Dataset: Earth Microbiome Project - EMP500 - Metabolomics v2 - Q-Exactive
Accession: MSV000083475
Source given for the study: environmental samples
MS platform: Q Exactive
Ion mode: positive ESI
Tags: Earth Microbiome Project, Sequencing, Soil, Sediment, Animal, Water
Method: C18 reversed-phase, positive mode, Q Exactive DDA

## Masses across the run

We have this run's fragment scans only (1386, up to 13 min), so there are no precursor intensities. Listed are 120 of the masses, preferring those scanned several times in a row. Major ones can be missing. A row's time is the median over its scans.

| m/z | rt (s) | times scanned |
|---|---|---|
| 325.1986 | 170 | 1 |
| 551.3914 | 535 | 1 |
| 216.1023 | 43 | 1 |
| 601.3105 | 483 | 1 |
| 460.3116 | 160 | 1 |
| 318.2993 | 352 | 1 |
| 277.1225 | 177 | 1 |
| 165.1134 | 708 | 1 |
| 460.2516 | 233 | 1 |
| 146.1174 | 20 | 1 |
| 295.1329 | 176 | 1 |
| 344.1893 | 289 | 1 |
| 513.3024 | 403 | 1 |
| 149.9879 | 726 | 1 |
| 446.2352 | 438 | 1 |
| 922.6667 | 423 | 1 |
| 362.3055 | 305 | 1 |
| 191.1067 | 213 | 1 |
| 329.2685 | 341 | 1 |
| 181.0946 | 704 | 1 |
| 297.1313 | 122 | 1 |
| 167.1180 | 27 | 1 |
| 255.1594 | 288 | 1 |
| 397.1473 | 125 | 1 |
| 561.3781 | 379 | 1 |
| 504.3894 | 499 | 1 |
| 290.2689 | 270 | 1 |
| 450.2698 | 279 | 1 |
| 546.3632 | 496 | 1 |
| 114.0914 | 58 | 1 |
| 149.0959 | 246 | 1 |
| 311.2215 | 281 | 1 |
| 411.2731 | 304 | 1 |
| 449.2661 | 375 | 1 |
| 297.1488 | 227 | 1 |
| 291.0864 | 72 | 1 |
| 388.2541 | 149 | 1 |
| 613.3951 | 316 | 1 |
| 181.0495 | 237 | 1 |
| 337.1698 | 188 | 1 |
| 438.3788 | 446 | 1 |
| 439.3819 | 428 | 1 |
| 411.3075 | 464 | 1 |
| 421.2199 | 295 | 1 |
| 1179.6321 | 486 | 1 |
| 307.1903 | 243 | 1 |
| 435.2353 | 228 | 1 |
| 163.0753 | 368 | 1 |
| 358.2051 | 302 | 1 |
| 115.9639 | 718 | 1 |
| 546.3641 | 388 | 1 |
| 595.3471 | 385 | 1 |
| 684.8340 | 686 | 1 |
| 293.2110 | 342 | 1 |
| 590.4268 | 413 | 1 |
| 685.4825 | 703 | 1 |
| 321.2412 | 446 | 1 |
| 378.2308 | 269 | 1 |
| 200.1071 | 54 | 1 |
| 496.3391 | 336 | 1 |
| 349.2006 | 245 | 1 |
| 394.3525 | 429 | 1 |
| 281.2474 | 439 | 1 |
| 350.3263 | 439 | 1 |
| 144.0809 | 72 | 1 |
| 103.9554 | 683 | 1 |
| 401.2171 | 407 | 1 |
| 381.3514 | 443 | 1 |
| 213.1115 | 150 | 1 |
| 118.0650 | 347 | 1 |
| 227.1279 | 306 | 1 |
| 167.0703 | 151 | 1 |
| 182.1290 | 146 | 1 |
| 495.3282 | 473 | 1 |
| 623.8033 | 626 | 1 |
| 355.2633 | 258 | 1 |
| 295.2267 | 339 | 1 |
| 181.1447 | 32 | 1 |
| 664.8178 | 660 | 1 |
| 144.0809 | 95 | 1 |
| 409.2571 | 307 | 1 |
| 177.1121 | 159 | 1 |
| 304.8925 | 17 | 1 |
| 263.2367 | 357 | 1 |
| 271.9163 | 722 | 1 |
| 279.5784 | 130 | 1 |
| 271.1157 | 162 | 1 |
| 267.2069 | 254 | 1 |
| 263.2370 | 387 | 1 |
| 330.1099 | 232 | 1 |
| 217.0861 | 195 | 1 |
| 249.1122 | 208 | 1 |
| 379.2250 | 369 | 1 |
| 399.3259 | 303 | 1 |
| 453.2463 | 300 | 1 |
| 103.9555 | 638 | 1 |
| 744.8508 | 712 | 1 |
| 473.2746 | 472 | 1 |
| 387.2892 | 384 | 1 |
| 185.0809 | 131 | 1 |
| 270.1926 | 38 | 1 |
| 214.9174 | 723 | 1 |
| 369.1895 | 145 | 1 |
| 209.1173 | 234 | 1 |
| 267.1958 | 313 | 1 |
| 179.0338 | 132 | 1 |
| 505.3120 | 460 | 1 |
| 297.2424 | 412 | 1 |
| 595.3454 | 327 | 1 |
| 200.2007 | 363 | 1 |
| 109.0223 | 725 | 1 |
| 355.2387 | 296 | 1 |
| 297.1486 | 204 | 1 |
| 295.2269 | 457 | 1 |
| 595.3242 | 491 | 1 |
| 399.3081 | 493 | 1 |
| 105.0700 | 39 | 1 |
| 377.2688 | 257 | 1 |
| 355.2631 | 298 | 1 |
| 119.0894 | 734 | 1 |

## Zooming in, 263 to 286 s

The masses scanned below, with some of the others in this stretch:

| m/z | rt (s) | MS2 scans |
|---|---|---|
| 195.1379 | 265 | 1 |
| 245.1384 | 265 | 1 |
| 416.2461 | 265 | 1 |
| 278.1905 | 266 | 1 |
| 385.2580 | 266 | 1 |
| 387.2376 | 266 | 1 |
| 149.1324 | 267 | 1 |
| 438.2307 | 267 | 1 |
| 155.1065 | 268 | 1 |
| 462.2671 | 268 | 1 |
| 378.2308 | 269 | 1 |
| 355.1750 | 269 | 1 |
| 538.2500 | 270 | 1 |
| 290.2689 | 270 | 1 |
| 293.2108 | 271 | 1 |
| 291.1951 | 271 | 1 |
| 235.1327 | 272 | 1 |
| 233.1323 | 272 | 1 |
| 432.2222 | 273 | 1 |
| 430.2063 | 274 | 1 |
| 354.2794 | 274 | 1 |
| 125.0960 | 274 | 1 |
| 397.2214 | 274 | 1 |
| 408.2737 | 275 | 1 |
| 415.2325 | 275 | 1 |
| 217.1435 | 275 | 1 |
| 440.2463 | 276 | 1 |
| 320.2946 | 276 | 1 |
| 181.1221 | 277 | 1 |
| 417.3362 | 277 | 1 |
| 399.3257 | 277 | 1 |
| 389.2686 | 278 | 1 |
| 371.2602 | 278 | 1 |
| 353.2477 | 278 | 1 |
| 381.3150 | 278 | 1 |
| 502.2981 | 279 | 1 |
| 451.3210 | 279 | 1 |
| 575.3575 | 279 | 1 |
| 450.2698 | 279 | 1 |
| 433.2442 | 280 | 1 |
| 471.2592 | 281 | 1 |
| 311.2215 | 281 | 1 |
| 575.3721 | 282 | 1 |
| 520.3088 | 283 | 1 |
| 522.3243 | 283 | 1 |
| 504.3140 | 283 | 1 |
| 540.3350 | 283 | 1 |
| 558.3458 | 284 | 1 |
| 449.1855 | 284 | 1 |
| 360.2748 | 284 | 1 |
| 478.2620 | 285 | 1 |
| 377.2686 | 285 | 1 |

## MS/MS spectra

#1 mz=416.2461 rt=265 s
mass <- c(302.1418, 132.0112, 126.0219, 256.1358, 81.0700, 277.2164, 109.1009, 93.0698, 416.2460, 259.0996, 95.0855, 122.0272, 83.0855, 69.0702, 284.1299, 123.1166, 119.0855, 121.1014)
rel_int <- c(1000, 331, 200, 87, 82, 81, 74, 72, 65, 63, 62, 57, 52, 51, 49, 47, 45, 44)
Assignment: Tentative formulas, best first: C21H38NO5S+, score 0.79. Top candidate: [M+H]+ of C21H37NO5S. Assuming C21H38NO5S+: assigned ions: 302.1418 C14H24NO4S+, 277.2164 C18H29O2+, 259.0996 C12H19O4S+, 256.1358 C13H22NO2S+, 132.0112 C4H6NO2S+, 126.0219 C2H8NO3S+, 123.1166 C9H15+, 122.0272 C3H8NO2S+, 121.1014 C9H13+, 119.0855 C9H11+, 109.1009 C8H13+, 95.0855 C7H11+, 93.0698 C7H9+, 83.0855 C6H11+, 81.0700 C6H9+, 69.0702 C5H9+. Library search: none.

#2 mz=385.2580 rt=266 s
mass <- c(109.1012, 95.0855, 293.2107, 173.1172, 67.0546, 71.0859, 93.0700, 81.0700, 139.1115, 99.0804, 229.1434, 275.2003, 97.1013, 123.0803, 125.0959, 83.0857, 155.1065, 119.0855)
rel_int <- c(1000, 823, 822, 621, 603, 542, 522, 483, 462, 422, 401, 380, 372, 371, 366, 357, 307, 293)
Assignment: Tentatively the lipid MG 18:3;O2 (C21H36O6, [M+H]+). Estimated probability 0.61.
Peak assignments:
- 293.2107: C18H29O3+
- 275.2003: C18H27O2+
- 229.1434: C12H21O4+
- 173.1172: C9H17O3+
- 155.1065: C9H15O2+
- 139.1115: C9H15O+
- 125.0959: C8H13O+
- 123.0803: C8H11O+
- 119.0855: C9H11+
- 109.1012: C8H13+
- 99.0804: C6H11O+
- 97.1013: C7H13+
- 95.0855: C7H11+
- 93.0700: C7H9+
- 83.0857: C6H11+
- 81.0700: C6H9+
- 71.0859: C5H11+
- 67.0546: C5H7+

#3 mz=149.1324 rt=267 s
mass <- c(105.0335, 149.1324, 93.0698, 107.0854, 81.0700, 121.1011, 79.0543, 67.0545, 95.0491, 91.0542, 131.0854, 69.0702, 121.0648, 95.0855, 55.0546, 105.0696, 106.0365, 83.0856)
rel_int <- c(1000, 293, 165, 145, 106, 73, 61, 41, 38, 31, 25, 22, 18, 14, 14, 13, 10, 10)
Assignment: Ion formula C11H17+; adduct and structure open.

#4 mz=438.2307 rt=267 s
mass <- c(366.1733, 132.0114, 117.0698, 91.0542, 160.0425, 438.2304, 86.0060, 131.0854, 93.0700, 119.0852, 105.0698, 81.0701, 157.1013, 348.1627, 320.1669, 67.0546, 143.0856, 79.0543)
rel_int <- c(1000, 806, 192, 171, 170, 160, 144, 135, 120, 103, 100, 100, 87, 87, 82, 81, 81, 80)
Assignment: Ion formula probably C23H36NO5S+. Estimated probability 0.80.
Peak assignments:
- 438.2304: C23H36NO5S+ precursor
- 366.1733: C19H28NO4S+
- 348.1627: C19H26NO3S+
- 320.1669: C18H26NO2S+
- 160.0425: C6H10NO2S+
- 157.1013: C12H13+
- 143.0856: C11H11+
- 132.0114: C4H6NO2S+
- 131.0854: C10H11+
- 119.0852: C9H11+
- 117.0698: C9H9+
- 105.0698: C8H9+
- 93.0700: C7H9+
- 91.0542: C7H7+
- 86.0060: C3H4NS+
- 81.0701: C6H9+
- 79.0543: C6H7+
- 67.0546: C5H7+

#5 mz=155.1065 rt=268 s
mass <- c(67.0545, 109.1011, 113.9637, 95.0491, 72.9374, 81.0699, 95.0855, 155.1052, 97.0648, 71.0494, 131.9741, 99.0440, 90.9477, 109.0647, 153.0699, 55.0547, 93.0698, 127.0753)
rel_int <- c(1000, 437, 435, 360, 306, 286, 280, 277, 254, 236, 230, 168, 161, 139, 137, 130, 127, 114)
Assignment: Ion C9H15O2+, likely [M+H]+ of C9H14O2; structure open. Estimated probability 0.79.
Peak assignments:
- 155.1052: C9H15O2+ precursor
- 127.0753: C7H11O2+
- 109.1011: C8H13+
- 109.0647: C7H9O+
- 99.0440: C5H7O2+
- 97.0648: C6H9O+
- 95.0855: C7H11+
- 95.0491: C6H7O+
- 93.0698: C7H9+
- 81.0699: C6H9+
- 71.0494: C4H7O+
- 67.0545: C5H7+
- 55.0547: C4H7+
Chance of each structure for C9H14O2 [M+H]+:
- 20% 5-pent-1-enyloxolan-2-one, CCCC=CC1CCC(=O)O1
- 80% none of these

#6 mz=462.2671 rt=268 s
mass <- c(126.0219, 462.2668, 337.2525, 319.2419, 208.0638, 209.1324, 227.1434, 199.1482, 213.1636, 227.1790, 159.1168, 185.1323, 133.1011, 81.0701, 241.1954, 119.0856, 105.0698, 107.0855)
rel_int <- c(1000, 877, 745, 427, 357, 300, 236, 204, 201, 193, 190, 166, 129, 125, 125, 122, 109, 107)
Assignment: Ion formula probably C26H40NO4S+. Estimated probability 0.64.
Peak assignments:
- 462.2668: C26H40NO4S+ precursor
- 337.2525: C24H33O+
- 319.2419: C24H31+
- 241.1954: C18H25+
- 227.1790: C17H23+
- 227.1434: C16H19O+
- 213.1636: C16H21+
- 209.1324: C16H17+
- 208.0638: C7H14NO4S+
- 199.1482: C15H19+
- 185.1323: C14H17+
- 159.1168: C12H15+
- 133.1011: C10H13+
- 126.0219: C2H8NO3S+
- 119.0856: C9H11+
- 107.0855: C8H11+
- 105.0698: C8H9+
- 81.0701: C6H9+

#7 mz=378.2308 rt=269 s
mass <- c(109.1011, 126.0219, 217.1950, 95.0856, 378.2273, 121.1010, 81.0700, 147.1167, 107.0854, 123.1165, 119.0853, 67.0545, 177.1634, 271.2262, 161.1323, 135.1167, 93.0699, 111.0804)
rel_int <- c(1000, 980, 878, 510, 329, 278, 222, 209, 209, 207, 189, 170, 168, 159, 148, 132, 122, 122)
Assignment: Ion C18H36NO5S+, likely [M+H]+ of C18H35NO5S; structure open. Estimated probability 0.82.
Peak assignments:
- 378.2273: C18H36NO5S+ precursor
- 271.2262: C16H31O3+
- 217.1950: C16H25+
- 177.1634: C13H21+
- 161.1323: C12H17+
- 147.1167: C11H15+
- 135.1167: C10H15+
- 126.0219: C2H8NO3S+
- 123.1165: C9H15+
- 121.1010: C9H13+
- 119.0853: C9H11+
- 111.0804: C7H11O+
- 109.1011: C8H13+
- 107.0854: C8H11+
- 95.0856: C7H11+
- 93.0699: C7H9+
- 81.0700: C6H9+
- 67.0545: C5H7+
Chance of each structure for C18H35NO5S [M+H]+:
- 9% CCCCCCCC(=O)CCCCCCCC(=O)NCCS(=O)(=O)O (in silico)
- 3% CC(=O)CCCCCCCCCCCCCC(=O)NCCS(=O)(=O)O (in silico)
- 88% none of these

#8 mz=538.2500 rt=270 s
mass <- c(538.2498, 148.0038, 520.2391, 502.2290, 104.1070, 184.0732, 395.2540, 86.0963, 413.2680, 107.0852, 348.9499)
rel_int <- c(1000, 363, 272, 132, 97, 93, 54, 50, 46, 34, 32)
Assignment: Losses from the precursor: H2O to 520.2391, 2 H2O to 502.2290. Fragments with one fitting formula: 107.0852 C8H11+, 104.1070 C5H14NO+, 86.0963 C5H12N+. Often a marker: 104.1070 (choline); isomers are possible. Tentative formulas, best first: C27H41ClN3O4S+, score 0.15. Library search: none.

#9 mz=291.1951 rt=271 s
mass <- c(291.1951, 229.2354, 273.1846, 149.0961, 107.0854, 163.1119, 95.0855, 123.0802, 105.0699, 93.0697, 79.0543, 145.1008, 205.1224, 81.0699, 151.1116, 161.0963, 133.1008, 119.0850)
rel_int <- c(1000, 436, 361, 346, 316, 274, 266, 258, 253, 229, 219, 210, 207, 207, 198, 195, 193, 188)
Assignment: Ion formula C18H27O3+; adduct and structure open. A better scan would help confirm this. Estimated probability 0.95.
Peak assignments:
- 291.1951: C18H27O3+ precursor
- 273.1846: C18H25O2+
- 205.1224: C13H17O2+
- 163.1119: C11H15O+
- 161.0963: C11H13O+
- 151.1116: C10H15O+
- 149.0961: C10H13O+
- 145.1008: C11H13+
- 133.1008: C10H13+
- 123.0802: C8H11O+
- 119.0850: C9H11+
- 107.0854: C8H11+
- 105.0699: C8H9+
- 95.0855: C7H11+
- 93.0697: C7H9+
- 81.0699: C6H9+
- 79.0543: C6H7+
Chance of each structure for C18H26O3 [M+H]+:
- 7% Ecklonialactone A, CCC1OC(=O)CCCCC=CCC=CC2C1CC1OC12
- 93% none of these

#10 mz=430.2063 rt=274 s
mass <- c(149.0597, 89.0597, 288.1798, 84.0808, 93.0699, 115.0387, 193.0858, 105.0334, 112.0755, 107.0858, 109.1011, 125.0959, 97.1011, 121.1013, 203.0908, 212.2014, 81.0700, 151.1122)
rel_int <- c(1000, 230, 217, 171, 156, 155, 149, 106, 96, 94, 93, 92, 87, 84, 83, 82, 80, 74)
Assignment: Ion formula probably C20H32NO9+. A better scan would help confirm this. Estimated probability 0.83.
Peak assignments:
- 288.1798: C14H26NO5+
- 212.2014: C13H26NO+
- 203.0908: C9H15O5+
- 193.0858: C11H13O3+
- 151.1122: C10H15O+
- 149.0597: C9H9O2+
- 125.0959: C8H13O+
- 121.1013: C9H13+
- 115.0387: C5H7O3+
- 112.0755: C6H10NO+
- 109.1011: C8H13+
- 107.0858: C8H11+
- 105.0334: C7H5O+
- 97.1011: C7H13+
- 93.0699: C7H9+
- 89.0597: C4H9O2+
- 84.0808: C5H10N+
- 81.0700: C6H9+

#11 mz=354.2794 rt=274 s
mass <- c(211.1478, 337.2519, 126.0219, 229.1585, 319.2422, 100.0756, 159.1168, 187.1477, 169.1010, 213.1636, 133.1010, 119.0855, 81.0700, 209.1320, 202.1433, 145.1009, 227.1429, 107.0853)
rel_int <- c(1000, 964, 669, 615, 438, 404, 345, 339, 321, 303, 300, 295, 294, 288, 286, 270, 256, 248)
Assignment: Ion formula probably C24H36NO+. Another ion of the same compound would help confirm this. Estimated probability 0.77.
Peak assignments:
- 337.2519: C24H33O+
- 319.2422: C24H31+
- 229.1585: C16H21O+
- 227.1429: C16H19O+
- 213.1636: C16H21+
- 211.1478: C16H19+
- 209.1320: C16H17+
- 187.1477: C14H19+
- 169.1010: C13H13+
- 159.1168: C12H15+
- 145.1009: C11H13+
- 133.1010: C10H13+
- 119.0855: C9H11+
- 107.0853: C8H11+
- 100.0756: C5H10NO+
- 81.0700: C6H9+

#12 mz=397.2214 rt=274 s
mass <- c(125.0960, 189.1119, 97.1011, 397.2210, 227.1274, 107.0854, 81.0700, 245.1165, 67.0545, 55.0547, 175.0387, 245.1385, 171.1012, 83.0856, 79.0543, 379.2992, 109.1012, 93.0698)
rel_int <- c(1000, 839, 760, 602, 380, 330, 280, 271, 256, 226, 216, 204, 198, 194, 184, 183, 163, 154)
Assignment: Ion formula probably C21H33O7+. Another ion of the same compound would help confirm this. Estimated probability 0.59.
Peak assignments:
- 397.2210: C21H33O7+ precursor
- 245.1385: C12H21O5+
- 227.1274: C12H19O4+
- 189.1119: C9H17O4+
- 175.0387: C10H7O3+
- 171.1012: C9H15O3+
- 125.0960: C8H13O+
- 109.1012: C8H13+
- 107.0854: C8H11+
- 97.1011: C7H13+
- 93.0698: C7H9+
- 83.0856: C6H11+
- 81.0700: C6H9+
- 79.0543: C6H7+
- 67.0545: C5H7+
- 55.0547: C4H7+

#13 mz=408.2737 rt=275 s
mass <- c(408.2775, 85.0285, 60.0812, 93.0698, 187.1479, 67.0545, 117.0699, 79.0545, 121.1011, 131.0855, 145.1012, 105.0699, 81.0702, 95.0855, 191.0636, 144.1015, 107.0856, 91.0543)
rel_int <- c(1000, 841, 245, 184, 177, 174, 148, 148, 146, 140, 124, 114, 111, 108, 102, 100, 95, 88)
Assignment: acylcarnitine; CAR 16:4;O; C23H37NO5; [M+H]+.
Peak assignments:
- 408.2775: C23H38NO5+ precursor
- 187.1479: C14H19+
- 145.1012: C11H13+
- 144.1015: C7H14NO2+
- 131.0855: C10H11+
- 121.1011: C9H13+
- 117.0699: C9H9+
- 107.0856: C8H11+
- 105.0699: C8H9+
- 95.0855: C7H11+
- 93.0698: C7H9+
- 91.0543: C7H7+
- 85.0285: C4H5O2+
- 81.0702: C6H9+
- 79.0545: C6H7+
- 67.0545: C5H7+
- 60.0812: C3H10N+

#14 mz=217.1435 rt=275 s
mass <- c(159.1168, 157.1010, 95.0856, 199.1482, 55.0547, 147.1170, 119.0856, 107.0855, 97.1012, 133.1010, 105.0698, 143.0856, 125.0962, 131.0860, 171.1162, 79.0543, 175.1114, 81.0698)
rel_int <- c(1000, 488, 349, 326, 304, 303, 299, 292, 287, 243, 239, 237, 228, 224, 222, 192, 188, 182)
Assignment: Ion formula probably C11H21O4+. Estimated probability 0.71.
Peak assignments:
- 133.1010: C10H13+
- 131.0860: C10H11+
- 125.0962: C8H13O+
- 119.0856: C9H11+
- 107.0855: C8H11+
- 105.0698: C8H9+
- 97.1012: C7H13+
- 95.0856: C7H11+
- 81.0698: C6H9+
- 79.0543: C6H7+
- 55.0547: C4H7+

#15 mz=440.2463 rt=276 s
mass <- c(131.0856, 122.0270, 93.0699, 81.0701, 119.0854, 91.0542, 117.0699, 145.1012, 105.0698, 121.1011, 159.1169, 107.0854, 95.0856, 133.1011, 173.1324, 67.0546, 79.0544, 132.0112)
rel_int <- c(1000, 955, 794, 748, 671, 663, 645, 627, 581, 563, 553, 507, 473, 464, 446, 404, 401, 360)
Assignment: Ion formula probably C23H38NO5S+. Estimated probability 0.83.
Peak assignments:
- 173.1324: C13H17+
- 159.1169: C12H15+
- 145.1012: C11H13+
- 133.1011: C10H13+
- 132.0112: C4H6NO2S+
- 131.0856: C10H11+
- 122.0270: C3H8NO2S+
- 121.1011: C9H13+
- 119.0854: C9H11+
- 117.0699: C9H9+
- 107.0854: C8H11+
- 105.0698: C8H9+
- 95.0856: C7H11+
- 93.0699: C7H9+
- 91.0542: C7H7+
- 81.0701: C6H9+
- 79.0544: C6H7+
- 67.0546: C5H7+

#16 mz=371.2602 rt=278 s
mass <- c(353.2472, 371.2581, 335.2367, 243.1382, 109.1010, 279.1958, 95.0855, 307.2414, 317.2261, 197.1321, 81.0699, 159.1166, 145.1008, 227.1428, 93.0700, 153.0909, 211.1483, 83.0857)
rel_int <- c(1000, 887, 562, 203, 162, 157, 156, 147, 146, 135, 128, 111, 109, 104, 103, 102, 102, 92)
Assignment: Fragments with one fitting formula: 159.1166 C12H15+, 153.0909 C9H13O2+, 145.1008 C11H13+, 109.1010 C8H13+, 95.0855 C7H11+, 93.0700 C7H9+, 83.0857 C6H11+, 81.0699 C6H9+. No formula scored well. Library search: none.

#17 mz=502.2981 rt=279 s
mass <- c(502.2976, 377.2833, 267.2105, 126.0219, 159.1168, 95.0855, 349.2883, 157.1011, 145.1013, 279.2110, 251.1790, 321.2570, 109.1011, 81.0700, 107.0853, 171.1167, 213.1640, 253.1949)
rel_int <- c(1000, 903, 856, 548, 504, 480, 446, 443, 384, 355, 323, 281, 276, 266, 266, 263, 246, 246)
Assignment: Tentative formulas, best first: C29H44NO4S+, score 0.82. Top candidate: [M+H]+ of C29H43NO4S. Assuming C29H44NO4S+: fragment formulas: 377.2833 C27H37O+, 349.2883 C26H37+, 321.2570 C24H33+, 279.2110 C21H27+, 267.2105 C20H27+, 253.1949 C19H25+, 251.1790 C19H23+, 213.1640 C16H21+, 171.1167 C13H15+, 159.1168 C12H15+, 157.1011 C12H13+, 145.1013 C11H13+, 126.0219 C2H8NO3S+, 109.1011 C8H13+, 107.0853 C8H11+, 95.0855 C7H11+, 81.0700 C6H9+. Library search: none.

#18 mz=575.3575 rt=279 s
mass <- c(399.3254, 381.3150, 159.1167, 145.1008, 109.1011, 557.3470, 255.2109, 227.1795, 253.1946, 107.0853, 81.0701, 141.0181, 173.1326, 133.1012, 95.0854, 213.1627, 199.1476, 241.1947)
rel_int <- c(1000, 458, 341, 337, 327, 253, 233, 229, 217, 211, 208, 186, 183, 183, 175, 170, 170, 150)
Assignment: Ion formula C33H51O8+; adduct and structure open. Estimated probability 0.99. Likely class: Steroids and steroid derivatives.
Peak assignments:
- 557.3470: C33H49O7+
- 399.3254: C27H43O2+
- 381.3150: C27H41O+
- 255.2109: C19H27+
- 253.1946: C19H25+
- 241.1947: C18H25+
- 227.1795: C17H23+
- 199.1476: C15H19+
- 173.1326: C13H17+
- 159.1167: C12H15+
- 145.1008: C11H13+
- 141.0181: C6H5O4+
- 133.1012: C10H13+
- 109.1011: C8H13+
- 107.0853: C8H11+
- 95.0854: C7H11+
- 81.0701: C6H9+

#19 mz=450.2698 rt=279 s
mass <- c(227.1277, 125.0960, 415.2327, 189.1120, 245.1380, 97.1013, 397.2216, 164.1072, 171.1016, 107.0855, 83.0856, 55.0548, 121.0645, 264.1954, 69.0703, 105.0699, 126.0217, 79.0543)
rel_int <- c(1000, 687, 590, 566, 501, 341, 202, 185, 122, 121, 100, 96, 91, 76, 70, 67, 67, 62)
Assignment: Ion formula probably C21H40NO9+.
Peak assignments:
- 415.2327: C21H35O8+
- 397.2216: C21H33O7+
- 245.1380: C12H21O5+
- 227.1277: C12H19O4+
- 189.1120: C9H17O4+
- 171.1016: C9H15O3+
- 164.1072: C10H14NO+
- 125.0960: C8H13O+
- 121.0645: C8H9O+
- 107.0855: C8H11+
- 105.0699: C8H9+
- 97.1013: C7H13+
- 83.0856: C6H11+
- 79.0543: C6H7+
- 69.0703: C5H9+
- 55.0548: C4H7+

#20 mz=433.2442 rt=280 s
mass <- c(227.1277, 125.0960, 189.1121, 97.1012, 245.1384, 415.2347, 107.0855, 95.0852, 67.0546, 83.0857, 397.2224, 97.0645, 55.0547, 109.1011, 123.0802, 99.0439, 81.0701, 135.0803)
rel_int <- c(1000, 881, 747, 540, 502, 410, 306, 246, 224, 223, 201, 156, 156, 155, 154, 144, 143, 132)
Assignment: Reads as magnesium adduct ion (MgC18H39N3O5S+). Estimated probability 0.54.

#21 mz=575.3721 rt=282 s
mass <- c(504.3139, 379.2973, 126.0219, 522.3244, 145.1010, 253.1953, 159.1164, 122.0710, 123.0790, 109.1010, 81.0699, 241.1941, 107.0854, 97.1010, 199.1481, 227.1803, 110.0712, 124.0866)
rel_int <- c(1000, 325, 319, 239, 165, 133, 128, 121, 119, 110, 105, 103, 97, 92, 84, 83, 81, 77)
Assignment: Tentatively CC(CCCC(C)C1CCC2C3C(O)CC4CC(O)CCC4(C)C3CC(O)C12C)C(=O)NCCS(=O)(=O)O or a related isomer (C29H51NO7S, [M+NH4]+). Estimated probability 0.52. Likely class: Steroids and steroid derivatives.
Peak assignments:
- 522.3244: C29H48NO5S+
- 504.3139: C29H46NO4S+
- 253.1953: C19H25+
- 241.1941: C18H25+
- 227.1803: C17H23+
- 199.1481: C15H19+
- 159.1164: C12H15+
- 145.1010: C11H13+
- 126.0219: C2H8NO3S+
- 109.1010: C8H13+
- 107.0854: C8H11+
- 97.1010: C7H13+
- 81.0699: C6H9+
Chance of each structure for C29H51NO7S [M+NH4]+:
- 21% CC(CCCC(C)C1CCC2C3C(O)CC4CC(O)CCC4(C)C3CC(O)C12C)C(=O)NCCS(=O)(=O)O
- 4% CC(CCCC(C)C1CCC2C3C(O)CC4CC(O)CC(O)C4(C)C3CCC12C)C(=O)NCCS(=O)(=O)O
- 75% none of these

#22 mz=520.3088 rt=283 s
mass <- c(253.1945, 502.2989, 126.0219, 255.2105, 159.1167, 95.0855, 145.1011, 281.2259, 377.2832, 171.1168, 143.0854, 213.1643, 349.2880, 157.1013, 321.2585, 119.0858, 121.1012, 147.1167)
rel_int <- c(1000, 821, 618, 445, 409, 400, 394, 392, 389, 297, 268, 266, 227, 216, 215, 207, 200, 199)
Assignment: Ion formula probably C29H46NO5S+. Estimated probability 0.69.
Peak assignments:
- 502.2989: C29H44NO4S+
- 377.2832: C27H37O+
- 349.2880: C26H37+
- 321.2585: C24H33+
- 281.2259: C21H29+
- 255.2105: C19H27+
- 253.1945: C19H25+
- 213.1643: C16H21+
- 171.1168: C13H15+
- 159.1167: C12H15+
- 157.1013: C12H13+
- 147.1167: C11H15+
- 145.1011: C11H13+
- 143.0854: C11H11+
- 126.0219: C2H8NO3S+
- 121.1012: C9H13+
- 119.0858: C9H11+
- 95.0855: C7H11+

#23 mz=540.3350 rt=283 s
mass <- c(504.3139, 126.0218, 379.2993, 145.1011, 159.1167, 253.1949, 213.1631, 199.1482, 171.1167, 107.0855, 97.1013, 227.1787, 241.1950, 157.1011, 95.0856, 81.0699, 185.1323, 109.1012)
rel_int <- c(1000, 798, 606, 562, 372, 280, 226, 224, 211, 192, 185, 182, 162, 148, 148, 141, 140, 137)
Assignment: Appears at about the same time as scan 21, and together they fit one molecule, C29H51NO7S, as [M+NH4]+ there and [M+H-H2O]+ here. That would make the ion C29H50NO6S+.
Peak assignments:
- 379.2993: C27H39O+
- 253.1949: C19H25+
- 241.1950: C18H25+
- 227.1787: C17H23+
- 213.1631: C16H21+
- 199.1482: C15H19+
- 185.1323: C14H17+
- 171.1167: C13H15+
- 159.1167: C12H15+
- 157.1011: C12H13+
- 145.1011: C11H13+
- 126.0218: C2H8NO3S+
- 109.1012: C8H13+
- 107.0855: C8H11+
- 95.0856: C7H11+
- 81.0699: C6H9+

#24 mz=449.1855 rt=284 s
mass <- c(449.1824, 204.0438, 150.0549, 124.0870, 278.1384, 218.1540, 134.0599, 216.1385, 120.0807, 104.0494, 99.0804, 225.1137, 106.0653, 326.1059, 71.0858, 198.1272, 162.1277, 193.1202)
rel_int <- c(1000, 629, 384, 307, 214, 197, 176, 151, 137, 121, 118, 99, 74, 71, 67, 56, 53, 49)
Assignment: Tentative formulas, best first: C21H29N4O5S+, score 0.68. Top candidate: [M+H]+ of C21H28N4O5S. Assuming C21H29N4O5S+: assigned ions: 326.1059 C15H20NO5S+, 278.1384 C15H20NO4+, 225.1137 C13H13N4+, 218.1540 C14H20NO+, 216.1385 C14H18NO+, 198.1272 C14H16N+, 162.1277 C11H16N+, 150.0549 C8H8NO2+, 134.0599 C8H8NO+, 124.0870 C6H10N3+, 120.0807 C8H10N+, 106.0653 C7H8N+, 104.0494 C7H6N+, 99.0804 C6H11O+, 71.0858 C5H11+. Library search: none.

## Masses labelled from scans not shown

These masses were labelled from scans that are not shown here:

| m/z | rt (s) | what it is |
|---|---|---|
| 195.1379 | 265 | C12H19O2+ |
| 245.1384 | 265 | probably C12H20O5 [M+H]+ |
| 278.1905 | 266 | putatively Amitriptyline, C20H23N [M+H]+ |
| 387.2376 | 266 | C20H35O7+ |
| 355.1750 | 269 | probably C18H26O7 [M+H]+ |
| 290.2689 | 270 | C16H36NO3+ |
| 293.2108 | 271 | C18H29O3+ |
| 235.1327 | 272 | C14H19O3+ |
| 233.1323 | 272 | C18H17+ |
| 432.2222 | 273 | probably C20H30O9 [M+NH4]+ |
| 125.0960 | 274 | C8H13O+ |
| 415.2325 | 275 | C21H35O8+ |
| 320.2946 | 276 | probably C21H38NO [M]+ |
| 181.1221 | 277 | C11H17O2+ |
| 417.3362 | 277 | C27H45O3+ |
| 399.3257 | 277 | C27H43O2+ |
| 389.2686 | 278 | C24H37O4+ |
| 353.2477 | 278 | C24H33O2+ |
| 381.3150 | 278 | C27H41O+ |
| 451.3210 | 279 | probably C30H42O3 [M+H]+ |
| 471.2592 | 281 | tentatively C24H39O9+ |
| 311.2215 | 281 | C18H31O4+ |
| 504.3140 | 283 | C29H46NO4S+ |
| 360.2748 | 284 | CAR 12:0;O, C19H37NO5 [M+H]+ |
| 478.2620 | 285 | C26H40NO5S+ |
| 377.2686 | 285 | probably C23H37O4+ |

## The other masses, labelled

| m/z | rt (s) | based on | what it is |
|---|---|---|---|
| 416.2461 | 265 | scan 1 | not assigned |
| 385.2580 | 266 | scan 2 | tentatively MG 18:3;O2, C21H36O6 [M+H]+ |
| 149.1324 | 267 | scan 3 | probably C11H17+ |
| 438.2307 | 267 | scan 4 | tentatively C23H36NO5S+ |
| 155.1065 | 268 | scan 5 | probably C9H14O2 [M+H]+ |
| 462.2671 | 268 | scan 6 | tentatively C26H40NO4S+ |
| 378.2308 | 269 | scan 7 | probably C18H35NO5S [M+H]+ |
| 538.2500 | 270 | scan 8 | not assigned |
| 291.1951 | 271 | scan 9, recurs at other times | probably C18H27O3+ (perhaps background, or a peak's tail) |
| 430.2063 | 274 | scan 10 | tentatively C20H32NO9+ |
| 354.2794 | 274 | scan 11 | tentatively C24H36NO+ |
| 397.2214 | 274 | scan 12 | tentatively C21H33O7+ |
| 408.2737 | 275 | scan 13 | CAR 16:4;O, C23H37NO5 [M+H]+ |
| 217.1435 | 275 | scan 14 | tentatively C11H21O4+ |
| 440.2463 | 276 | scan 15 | tentatively C23H38NO5S+ |
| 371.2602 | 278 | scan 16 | not assigned |
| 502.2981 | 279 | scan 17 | not assigned |
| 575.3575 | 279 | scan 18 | C33H51O8+ |
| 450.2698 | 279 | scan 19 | tentatively C21H40NO9+ |
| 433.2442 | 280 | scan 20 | probably a magnesium adduct ion |
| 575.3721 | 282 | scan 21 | tentatively CC(CCCC(C)C1CCC2C3C(O)CC4CC(O)CCC4(C)C3CC(O)C12C)C(=O)NCCS(=O)(=O)O or an isomer, C29H51NO7S [M+NH4]+ |
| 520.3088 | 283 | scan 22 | tentatively C29H46NO5S+ |
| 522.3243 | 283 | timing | probably [M+H-2H2O]+ of the molecule that gives 575.3721 (C29H51NO7S) |
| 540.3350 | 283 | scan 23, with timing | probably [M+H-H2O]+ of the molecule that gives 575.3721 (C29H51NO7S) |
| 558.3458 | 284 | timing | probably [M+H]+ of the molecule that gives 575.3721 (C29H51NO7S) |
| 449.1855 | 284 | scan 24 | not assigned |

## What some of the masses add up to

- At 282 s, 4 masses probably come from one molecule, tentatively CC(CCCC(C)C1CCC2C3C(O)CC4CC(O)CCC4(C)C3CC(O)C12C)C(=O)NCCS(=O)(=O)O or an isomer (C29H51NO7S): 575.3721 [M+NH4]+, 558.3458 [M+H]+, 540.3350 [M+H-H2O]+ and 522.3243 [M+H-2H2O]+.